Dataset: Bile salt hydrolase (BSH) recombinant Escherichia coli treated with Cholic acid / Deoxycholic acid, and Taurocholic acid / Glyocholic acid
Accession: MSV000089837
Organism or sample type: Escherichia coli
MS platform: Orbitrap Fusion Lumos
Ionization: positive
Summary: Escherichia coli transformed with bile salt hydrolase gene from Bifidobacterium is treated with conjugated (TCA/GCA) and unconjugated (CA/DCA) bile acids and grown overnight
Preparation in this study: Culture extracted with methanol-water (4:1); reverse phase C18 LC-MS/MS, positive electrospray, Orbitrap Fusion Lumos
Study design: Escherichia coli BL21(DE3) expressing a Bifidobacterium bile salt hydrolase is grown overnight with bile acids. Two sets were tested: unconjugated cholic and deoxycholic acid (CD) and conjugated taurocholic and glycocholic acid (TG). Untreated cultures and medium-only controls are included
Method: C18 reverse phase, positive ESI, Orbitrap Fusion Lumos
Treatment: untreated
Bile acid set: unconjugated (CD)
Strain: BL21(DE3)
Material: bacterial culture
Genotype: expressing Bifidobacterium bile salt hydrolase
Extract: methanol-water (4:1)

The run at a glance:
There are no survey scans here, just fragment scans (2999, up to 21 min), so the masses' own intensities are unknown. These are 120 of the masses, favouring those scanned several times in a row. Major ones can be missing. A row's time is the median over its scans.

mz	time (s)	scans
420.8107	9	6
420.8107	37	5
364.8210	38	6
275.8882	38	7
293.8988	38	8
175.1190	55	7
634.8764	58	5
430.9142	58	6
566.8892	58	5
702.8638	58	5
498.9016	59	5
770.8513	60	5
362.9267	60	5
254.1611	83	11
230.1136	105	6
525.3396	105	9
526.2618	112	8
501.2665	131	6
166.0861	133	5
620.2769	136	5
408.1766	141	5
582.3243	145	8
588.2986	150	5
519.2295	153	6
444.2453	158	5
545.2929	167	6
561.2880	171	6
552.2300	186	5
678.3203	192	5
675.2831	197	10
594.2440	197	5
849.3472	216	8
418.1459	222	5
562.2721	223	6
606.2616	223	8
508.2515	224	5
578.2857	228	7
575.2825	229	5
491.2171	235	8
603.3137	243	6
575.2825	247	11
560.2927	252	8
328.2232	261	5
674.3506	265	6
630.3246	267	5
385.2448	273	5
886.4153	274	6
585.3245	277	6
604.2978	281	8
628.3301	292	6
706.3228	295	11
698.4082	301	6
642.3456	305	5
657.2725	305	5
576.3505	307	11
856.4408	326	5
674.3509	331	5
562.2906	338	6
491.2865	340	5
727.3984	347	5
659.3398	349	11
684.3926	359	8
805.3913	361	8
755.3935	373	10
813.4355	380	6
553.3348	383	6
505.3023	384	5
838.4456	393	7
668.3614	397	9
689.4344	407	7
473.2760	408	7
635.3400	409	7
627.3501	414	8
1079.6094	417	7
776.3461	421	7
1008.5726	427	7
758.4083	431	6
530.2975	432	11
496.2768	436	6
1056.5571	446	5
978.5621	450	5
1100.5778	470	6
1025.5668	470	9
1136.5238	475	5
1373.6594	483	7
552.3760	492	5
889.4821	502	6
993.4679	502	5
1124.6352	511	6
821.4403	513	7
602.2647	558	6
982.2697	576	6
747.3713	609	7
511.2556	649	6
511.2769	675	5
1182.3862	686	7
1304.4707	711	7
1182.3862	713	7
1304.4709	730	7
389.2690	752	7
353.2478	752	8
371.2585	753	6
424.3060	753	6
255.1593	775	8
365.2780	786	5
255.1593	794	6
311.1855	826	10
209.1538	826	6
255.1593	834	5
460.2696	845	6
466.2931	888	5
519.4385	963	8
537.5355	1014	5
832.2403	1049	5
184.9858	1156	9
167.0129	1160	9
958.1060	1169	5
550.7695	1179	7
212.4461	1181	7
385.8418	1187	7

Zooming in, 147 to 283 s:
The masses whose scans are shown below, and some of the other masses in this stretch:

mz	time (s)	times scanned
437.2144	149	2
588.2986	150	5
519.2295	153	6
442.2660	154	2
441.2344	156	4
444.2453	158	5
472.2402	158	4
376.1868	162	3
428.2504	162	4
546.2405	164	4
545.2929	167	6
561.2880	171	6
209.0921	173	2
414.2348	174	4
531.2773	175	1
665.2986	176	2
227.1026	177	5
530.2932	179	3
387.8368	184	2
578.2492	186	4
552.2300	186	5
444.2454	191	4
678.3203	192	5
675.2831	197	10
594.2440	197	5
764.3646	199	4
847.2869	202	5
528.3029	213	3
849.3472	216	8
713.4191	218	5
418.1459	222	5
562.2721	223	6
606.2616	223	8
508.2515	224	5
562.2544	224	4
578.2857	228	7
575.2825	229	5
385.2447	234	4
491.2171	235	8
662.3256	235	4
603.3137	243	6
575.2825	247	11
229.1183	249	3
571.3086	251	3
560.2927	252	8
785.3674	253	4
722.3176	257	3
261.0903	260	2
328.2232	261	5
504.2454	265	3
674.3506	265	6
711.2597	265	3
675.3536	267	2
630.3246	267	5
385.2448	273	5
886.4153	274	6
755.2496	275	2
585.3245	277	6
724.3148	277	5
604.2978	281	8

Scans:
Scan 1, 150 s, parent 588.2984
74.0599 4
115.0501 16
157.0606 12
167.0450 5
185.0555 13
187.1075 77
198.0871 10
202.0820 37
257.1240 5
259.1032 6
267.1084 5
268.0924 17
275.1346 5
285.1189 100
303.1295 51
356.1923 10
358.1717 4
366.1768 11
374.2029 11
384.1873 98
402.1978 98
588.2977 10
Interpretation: Fragments: 384.1873 C16H26N5O6+, 285.1189 C11H17N4O5+. Ion C24H42N7O10+, likely [M+H]+ of C24H41N7O10; structure open. (p = 0.95) Class: Carboxylic acids and derivatives.

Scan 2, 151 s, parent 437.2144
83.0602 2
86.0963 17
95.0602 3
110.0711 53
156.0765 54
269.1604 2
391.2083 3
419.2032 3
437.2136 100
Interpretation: Ion formula C19H29N6O6+; adduct and structure open. (p = 0.96)

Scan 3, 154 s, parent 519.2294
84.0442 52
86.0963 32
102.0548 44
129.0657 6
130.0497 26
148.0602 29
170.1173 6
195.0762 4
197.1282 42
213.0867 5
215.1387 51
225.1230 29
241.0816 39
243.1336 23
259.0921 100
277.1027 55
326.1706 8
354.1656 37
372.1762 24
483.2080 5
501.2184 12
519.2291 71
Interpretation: Fragments: 277.1027 C10H17N2O7+, 259.0921 C10H15N2O6+, 215.1387 C10H19N2O3+, 197.1282 C10H17N2O2+, 102.0548 C4H8NO2+, 84.0442 C4H6NO+. Ion C21H35N4O11+, likely [M+H]+ of C21H34N4O11; structure open. (p = 0.99). Class: Polypeptides.
Chance of each structure for C21H34N4O11 [M+H]+: CC(C)CC(NC(=O)C(N)CCC(=O)O)C(=O)NC(CCC(=O)O)C(=O)NC(CCC(=O)O)C(=O)O (in silico) 0.15; other 0.85

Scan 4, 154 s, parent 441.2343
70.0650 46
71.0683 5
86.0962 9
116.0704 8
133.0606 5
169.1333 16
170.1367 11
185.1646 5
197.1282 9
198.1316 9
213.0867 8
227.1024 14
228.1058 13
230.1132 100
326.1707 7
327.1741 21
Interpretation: Ion C20H33N4O7+, likely [M+H]+ of C20H32N4O7; structure open. (p = 0.99)

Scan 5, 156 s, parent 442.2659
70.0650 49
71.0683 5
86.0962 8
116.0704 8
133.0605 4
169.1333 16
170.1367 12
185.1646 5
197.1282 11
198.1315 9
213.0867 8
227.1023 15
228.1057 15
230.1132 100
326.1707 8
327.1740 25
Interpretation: Ion C20H36N5O6+, likely [M+H]+ of C20H35N5O6; structure open. (p = 0.94).
Chance of each structure for C20H35N5O6 [M+H]+: CC(C)CC(N)C(=O)NC(C(=O)N1CCCC1C(=O)NC(CC(N)=O)C(=O)O)C(C)C (in silico) 0.07; CCC(C)C(N)C(=O)NC(C(=O)N1CCCC1C(=O)NC(CC(N)=O)C(=O)O)C(C)C (in silico) 0.04; other 0.89

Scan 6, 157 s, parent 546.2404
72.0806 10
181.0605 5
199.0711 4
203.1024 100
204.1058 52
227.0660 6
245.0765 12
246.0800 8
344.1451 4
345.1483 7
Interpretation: Ion C22H36N5O11+, likely [M+H]+ of C22H35N5O11; structure open. (p = 0.93). Class: Polypeptides.
Chance of each structure for C22H35N5O11 [M+H]+: CC(C)C(NC(=O)C(CCC(=O)O)NC(=O)C(N)CC(=O)O)C(=O)N1CCCC1C(=O)NC(CO)C(=O)O (in silico) 0.13; other 0.87

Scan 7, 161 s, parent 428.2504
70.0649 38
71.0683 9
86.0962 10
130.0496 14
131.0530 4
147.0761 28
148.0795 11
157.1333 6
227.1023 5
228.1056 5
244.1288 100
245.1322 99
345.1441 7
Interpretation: Fragments: 244.1288 C10H18N3O4+, 70.0649 C4H8N+. Ion C19H34N5O6+, likely [M+H]+ of C19H33N5O6; structure open. (p = 1.00). Class: Polypeptides.
Chance of each structure for C19H33N5O6 [M+H]+: CCC(C)C(NC(=O)C(C)N)C(=O)N1CCCC1C(=O)NC(CCC(N)=O)C(=O)O (in silico) 0.07; CC(C)CC(NC(=O)C(C)N)C(=O)N1CCCC1C(=O)NC(CCC(N)=O)C(=O)O (in silico) 0.06; other 0.87

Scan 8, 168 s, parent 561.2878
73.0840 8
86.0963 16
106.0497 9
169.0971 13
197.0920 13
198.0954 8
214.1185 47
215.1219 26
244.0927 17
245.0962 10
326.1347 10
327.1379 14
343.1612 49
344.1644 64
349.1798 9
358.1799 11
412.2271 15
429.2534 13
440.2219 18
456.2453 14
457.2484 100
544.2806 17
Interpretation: Ion C23H41N6O10+, likely [M+H]+ of C23H40N6O10; structure open. (p = 0.97)

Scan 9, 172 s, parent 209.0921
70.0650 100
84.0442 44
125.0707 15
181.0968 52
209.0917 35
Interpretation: Fragments: 181.0968 C9H13N2O2+, 70.0650 C4H8N+. Ion formula C10H13N2O3+; adduct and structure open. (p = 1.00) Class: Carboxylic acids and derivatives. Possibly formed in the source.

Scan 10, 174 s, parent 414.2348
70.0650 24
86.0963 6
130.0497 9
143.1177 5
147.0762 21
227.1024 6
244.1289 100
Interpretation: Ion C18H32N5O6+, likely [M+H]+ of C18H31N5O6; structure open. (p = 1.00). Class: Polypeptides.
Chance of each structure for C18H31N5O6 [M+H]+: CC(C)CC(NC(=O)CN)C(=O)N1CCCC1C(=O)NC(CCC(N)=O)C(=O)O (in silico) 0.06; CCC(C)C(NC(=O)CN)C(=O)N1CCCC1C(=O)NC(CCC(N)=O)C(=O)O (in silico) 0.05; other 0.89

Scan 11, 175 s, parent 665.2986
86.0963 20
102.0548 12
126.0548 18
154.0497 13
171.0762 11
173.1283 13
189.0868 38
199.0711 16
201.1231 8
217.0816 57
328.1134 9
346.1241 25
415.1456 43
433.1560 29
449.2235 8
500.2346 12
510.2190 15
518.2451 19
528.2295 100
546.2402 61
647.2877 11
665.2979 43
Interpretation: Ion C26H45N6O14+, likely [M+H]+ of C26H44N6O14; structure open. (p = 0.96) Class: Polypeptides.

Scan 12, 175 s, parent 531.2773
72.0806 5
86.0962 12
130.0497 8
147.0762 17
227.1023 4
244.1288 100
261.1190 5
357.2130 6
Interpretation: Ion C22H39N6O9+, likely [M+H]+ of C22H38N6O9; structure open. (p = 0.96) Class: Polypeptides.

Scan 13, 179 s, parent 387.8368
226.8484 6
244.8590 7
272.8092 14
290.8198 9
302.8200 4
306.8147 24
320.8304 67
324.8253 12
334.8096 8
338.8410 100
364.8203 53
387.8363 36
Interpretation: Reads as inorganic or metal-containing ion. (p = 0.80)

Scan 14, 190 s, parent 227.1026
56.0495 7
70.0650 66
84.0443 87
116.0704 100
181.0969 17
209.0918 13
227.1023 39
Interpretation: [M+H]+, C10H14N2O4, O=C1CCC(C(=O)N2CCCC2C(=O)O)N1, PyroGlu-Pro [level 2]. (Organic acids and derivatives > Carboxylic acids and derivatives)

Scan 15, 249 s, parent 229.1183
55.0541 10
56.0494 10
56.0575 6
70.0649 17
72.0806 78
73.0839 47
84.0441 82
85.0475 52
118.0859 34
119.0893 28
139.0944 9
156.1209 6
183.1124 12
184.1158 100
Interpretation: Assigned ions: 84.0441 C4H6NO+, 72.0806 C4H10N+. Ion formula C10H17N2O4+; adduct and structure open. Possibly formed in the source. Much of the strong signal is not assigned to this ion.

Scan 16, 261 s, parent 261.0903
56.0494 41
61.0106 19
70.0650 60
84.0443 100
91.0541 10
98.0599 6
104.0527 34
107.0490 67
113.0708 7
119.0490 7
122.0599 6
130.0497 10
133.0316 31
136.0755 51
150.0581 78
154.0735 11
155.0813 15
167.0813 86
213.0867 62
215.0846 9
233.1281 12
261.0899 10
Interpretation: Fragment formulas: 213.0867 C9H13N2O4+, 167.0813 C8H11N2O2+, 150.0581 C5H12NO2S+, 107.0490 C7H7O+, 84.0443 C4H6NO+, 70.0650 C4H8N+. [M+H]+ of C10H16N2O4S; probably PyroGlu-Met, CSCCC(NC(=O)C1CCC(=O)N1)C(=O)O or a near isomer. (p = 0.72) Class: Carboxylic acids and derivatives.

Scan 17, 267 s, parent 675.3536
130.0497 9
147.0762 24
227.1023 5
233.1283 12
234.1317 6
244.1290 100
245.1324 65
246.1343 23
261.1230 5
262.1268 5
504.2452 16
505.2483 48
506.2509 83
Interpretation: Ion C32H48N7O9+, likely [M+H]+ of C32H47N7O9; structure open. What was isolated is the M+1 isotope of that ion. (p = 0.86)

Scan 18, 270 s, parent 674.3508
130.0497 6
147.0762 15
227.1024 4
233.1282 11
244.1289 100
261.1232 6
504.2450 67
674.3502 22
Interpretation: Assigned ions: 504.2450 C24H34N5O7+, 244.1289 C10H18N3O4+, 147.0762 C5H11N2O3+. Tentatively CC(N)C(=O)NC(C(=O)N1CCCC1C(=O)NC(Cc1ccc(O)cc1)C(=O)N1CCCC1C(=O)NC(CCC(N)=O)C(=O)O)C(C)C or a related isomer (C32H47N7O9, [M+H]+). (p = 0.52)

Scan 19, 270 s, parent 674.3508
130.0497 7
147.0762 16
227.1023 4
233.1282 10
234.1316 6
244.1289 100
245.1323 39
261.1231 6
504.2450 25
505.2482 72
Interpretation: Tentatively CC(N)C(=O)NC(C(=O)N1CCCC1C(=O)NC(Cc1ccc(O)cc1)C(=O)N1CCCC1C(=O)NC(CCC(N)=O)C(=O)O)C(C)C or a related isomer (C32H47N7O9, [M+H]+). (p = 0.51).
Chance of each structure for C32H47N7O9 [M+H]+: CC(N)C(=O)NC(C(=O)N1CCCC1C(=O)NC(Cc1ccc(O)cc1)C(=O)N1CCCC1C(=O)NC(CCC(N)=O)C(=O)O)C(C)C 0.35; other 0.65

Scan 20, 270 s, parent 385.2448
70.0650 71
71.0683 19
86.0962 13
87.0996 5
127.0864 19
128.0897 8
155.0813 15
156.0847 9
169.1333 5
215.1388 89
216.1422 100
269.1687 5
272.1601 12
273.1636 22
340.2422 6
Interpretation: Ion C18H33N4O5+, likely [M+H]+ of C18H32N4O5; structure open. (p = 1.00). Class: Polypeptides.
Chance of each structure for C18H32N4O5 [M+H]+: CC(C)CC(N)C(=O)NCC(=O)N1CCCC1C(=O)NC(C(=O)O)C(C)C (in silico) 0.06; CCC(C)C(N)C(=O)NCC(=O)N1CCCC1C(=O)NC(C(=O)O)C(C)C (in silico) 0.04; other 0.90

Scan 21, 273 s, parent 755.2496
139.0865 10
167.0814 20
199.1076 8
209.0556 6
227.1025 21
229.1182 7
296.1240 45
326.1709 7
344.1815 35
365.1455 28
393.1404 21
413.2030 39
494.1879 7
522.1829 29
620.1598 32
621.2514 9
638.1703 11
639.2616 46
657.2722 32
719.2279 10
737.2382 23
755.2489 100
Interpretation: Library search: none. Tentative formulas, best first: C27H44N6O17P+, score 0.13. Losses from the precursor: H2O to 737.2382, 2 H2O to 719.2279, H3PO4 to 657.2722. Low-mass fragments fit 167.0814 C8H11N2O2+, 139.0865 C7H11N2O+.

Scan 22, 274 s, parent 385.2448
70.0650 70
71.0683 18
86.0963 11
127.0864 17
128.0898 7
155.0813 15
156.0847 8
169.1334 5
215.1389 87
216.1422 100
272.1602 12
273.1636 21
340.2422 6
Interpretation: Peaks explained: 215.1389 C10H19N2O3+, 70.0650 C4H8N+. Ion C18H33N4O5+, likely [M+H]+ of C18H32N4O5; structure open. (p = 1.00). Class: Polypeptides.
Chance of each structure for C18H32N4O5 [M+H]+: CC(C)CC(N)C(=O)NCC(=O)N1CCCC1C(=O)NC(C(=O)O)C(C)C (in silico) 0.06; CCC(C)C(N)C(=O)NCC(=O)N1CCCC1C(=O)NC(C(=O)O)C(C)C (in silico) 0.04; other 0.90

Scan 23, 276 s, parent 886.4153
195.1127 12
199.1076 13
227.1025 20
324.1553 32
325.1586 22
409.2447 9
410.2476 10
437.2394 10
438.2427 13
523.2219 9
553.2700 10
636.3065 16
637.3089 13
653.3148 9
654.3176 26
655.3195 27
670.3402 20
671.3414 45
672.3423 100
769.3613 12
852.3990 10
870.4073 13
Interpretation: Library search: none. No confident formula.

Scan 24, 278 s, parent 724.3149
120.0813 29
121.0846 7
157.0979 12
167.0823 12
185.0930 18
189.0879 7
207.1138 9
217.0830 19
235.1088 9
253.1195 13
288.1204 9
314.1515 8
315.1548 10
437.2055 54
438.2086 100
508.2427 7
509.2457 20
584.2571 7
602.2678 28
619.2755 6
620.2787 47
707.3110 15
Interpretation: Ion C31H46N7O13+, likely [M+H]+ of C31H45N7O13; structure open. A better scan would help confirm this. (p = 0.86)

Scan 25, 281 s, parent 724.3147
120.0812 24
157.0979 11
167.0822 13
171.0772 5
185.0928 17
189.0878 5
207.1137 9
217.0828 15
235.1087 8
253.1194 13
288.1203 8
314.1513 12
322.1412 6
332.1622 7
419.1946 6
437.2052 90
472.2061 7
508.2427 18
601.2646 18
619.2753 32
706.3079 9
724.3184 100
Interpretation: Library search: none. No confident formula.

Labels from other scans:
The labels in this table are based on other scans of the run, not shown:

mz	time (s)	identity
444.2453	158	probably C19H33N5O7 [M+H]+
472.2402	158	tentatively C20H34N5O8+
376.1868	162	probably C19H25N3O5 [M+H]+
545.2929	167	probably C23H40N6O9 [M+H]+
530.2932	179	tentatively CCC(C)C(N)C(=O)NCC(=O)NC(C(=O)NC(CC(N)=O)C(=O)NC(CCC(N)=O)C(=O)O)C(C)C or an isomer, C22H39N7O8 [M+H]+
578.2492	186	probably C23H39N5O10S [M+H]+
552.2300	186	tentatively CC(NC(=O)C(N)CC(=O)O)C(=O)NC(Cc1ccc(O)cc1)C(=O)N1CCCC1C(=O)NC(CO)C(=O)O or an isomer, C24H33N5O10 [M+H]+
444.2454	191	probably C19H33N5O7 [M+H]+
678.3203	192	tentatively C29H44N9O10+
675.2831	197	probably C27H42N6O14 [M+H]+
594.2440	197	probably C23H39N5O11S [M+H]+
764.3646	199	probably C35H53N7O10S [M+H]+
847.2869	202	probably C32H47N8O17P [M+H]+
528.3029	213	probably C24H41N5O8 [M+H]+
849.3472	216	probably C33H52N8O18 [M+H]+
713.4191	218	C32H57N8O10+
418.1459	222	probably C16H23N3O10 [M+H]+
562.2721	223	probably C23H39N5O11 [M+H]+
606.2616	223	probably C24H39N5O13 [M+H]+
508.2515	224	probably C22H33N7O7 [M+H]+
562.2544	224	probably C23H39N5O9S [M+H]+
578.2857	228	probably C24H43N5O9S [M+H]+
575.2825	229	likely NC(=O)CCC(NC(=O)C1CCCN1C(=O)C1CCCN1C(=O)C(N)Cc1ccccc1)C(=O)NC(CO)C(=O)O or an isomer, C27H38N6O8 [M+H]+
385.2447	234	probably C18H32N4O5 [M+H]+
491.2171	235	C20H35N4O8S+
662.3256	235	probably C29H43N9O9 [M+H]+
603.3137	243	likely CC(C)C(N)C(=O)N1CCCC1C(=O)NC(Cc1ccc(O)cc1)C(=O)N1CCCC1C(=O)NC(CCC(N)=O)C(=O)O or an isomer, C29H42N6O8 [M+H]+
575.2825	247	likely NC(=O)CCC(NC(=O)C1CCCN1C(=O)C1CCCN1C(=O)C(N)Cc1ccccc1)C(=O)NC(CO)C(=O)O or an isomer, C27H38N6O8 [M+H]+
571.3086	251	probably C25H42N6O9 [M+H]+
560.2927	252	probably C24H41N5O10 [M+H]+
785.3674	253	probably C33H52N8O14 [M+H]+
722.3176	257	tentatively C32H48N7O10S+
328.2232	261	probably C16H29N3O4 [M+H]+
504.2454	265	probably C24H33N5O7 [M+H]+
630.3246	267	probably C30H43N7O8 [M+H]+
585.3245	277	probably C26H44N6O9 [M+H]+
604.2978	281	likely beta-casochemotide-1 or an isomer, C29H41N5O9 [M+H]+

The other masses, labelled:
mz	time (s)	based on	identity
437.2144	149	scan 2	C19H29N6O6+
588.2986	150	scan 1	probably C24H41N7O10 [M+H]+
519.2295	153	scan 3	probably C21H34N4O11 [M+H]+
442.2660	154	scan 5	probably C20H35N5O6 [M+H]+
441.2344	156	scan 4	probably C20H32N4O7 [M+H]+
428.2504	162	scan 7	probably C19H33N5O6 [M+H]+
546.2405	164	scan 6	probably C22H35N5O11 [M+H]+
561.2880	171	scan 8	probably C23H40N6O10 [M+H]+
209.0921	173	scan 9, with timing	probably [M+H-H2O]+ of the molecule that gives 227.1026 (putatively PyroGlu-Pro)
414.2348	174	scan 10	probably C18H31N5O6 [M+H]+
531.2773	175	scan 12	probably C22H38N6O9 [M+H]+
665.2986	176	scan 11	probably C26H44N6O14 [M+H]+
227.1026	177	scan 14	putatively PyroGlu-Pro, C10H14N2O4 [M+H]+
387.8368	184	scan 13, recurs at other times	probably an inorganic or metal-containing ion (perhaps background, or a peak's tail)
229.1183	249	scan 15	probably C10H17N2O4+ (the spectrum may be mixed)
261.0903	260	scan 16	likely PyroGlu-Met or an isomer, C10H16N2O4S [M+H]+
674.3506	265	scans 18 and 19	tentatively CC(N)C(=O)NC(C(=O)N1CCCC1C(=O)NC(Cc1ccc(O)cc1)C(=O)N1CCCC1C(=O)NC(CCC(N)=O)C(=O)O)C(C)C or an isomer, C32H47N7O9 [M+H]+
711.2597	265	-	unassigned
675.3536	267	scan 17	perhaps an isotope peak of C32H48N7O9+
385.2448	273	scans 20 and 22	probably C18H32N4O5 [M+H]+
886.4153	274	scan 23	unassigned
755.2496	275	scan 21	unassigned
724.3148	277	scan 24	probably C31H45N7O13 [M+H]+

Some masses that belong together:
- At 177 s, 2 masses probably come from one molecule, putatively PyroGlu-Pro (C10H14N2O4): 227.1026 [M+H]+ and 209.0921 [M+H-H2O]+.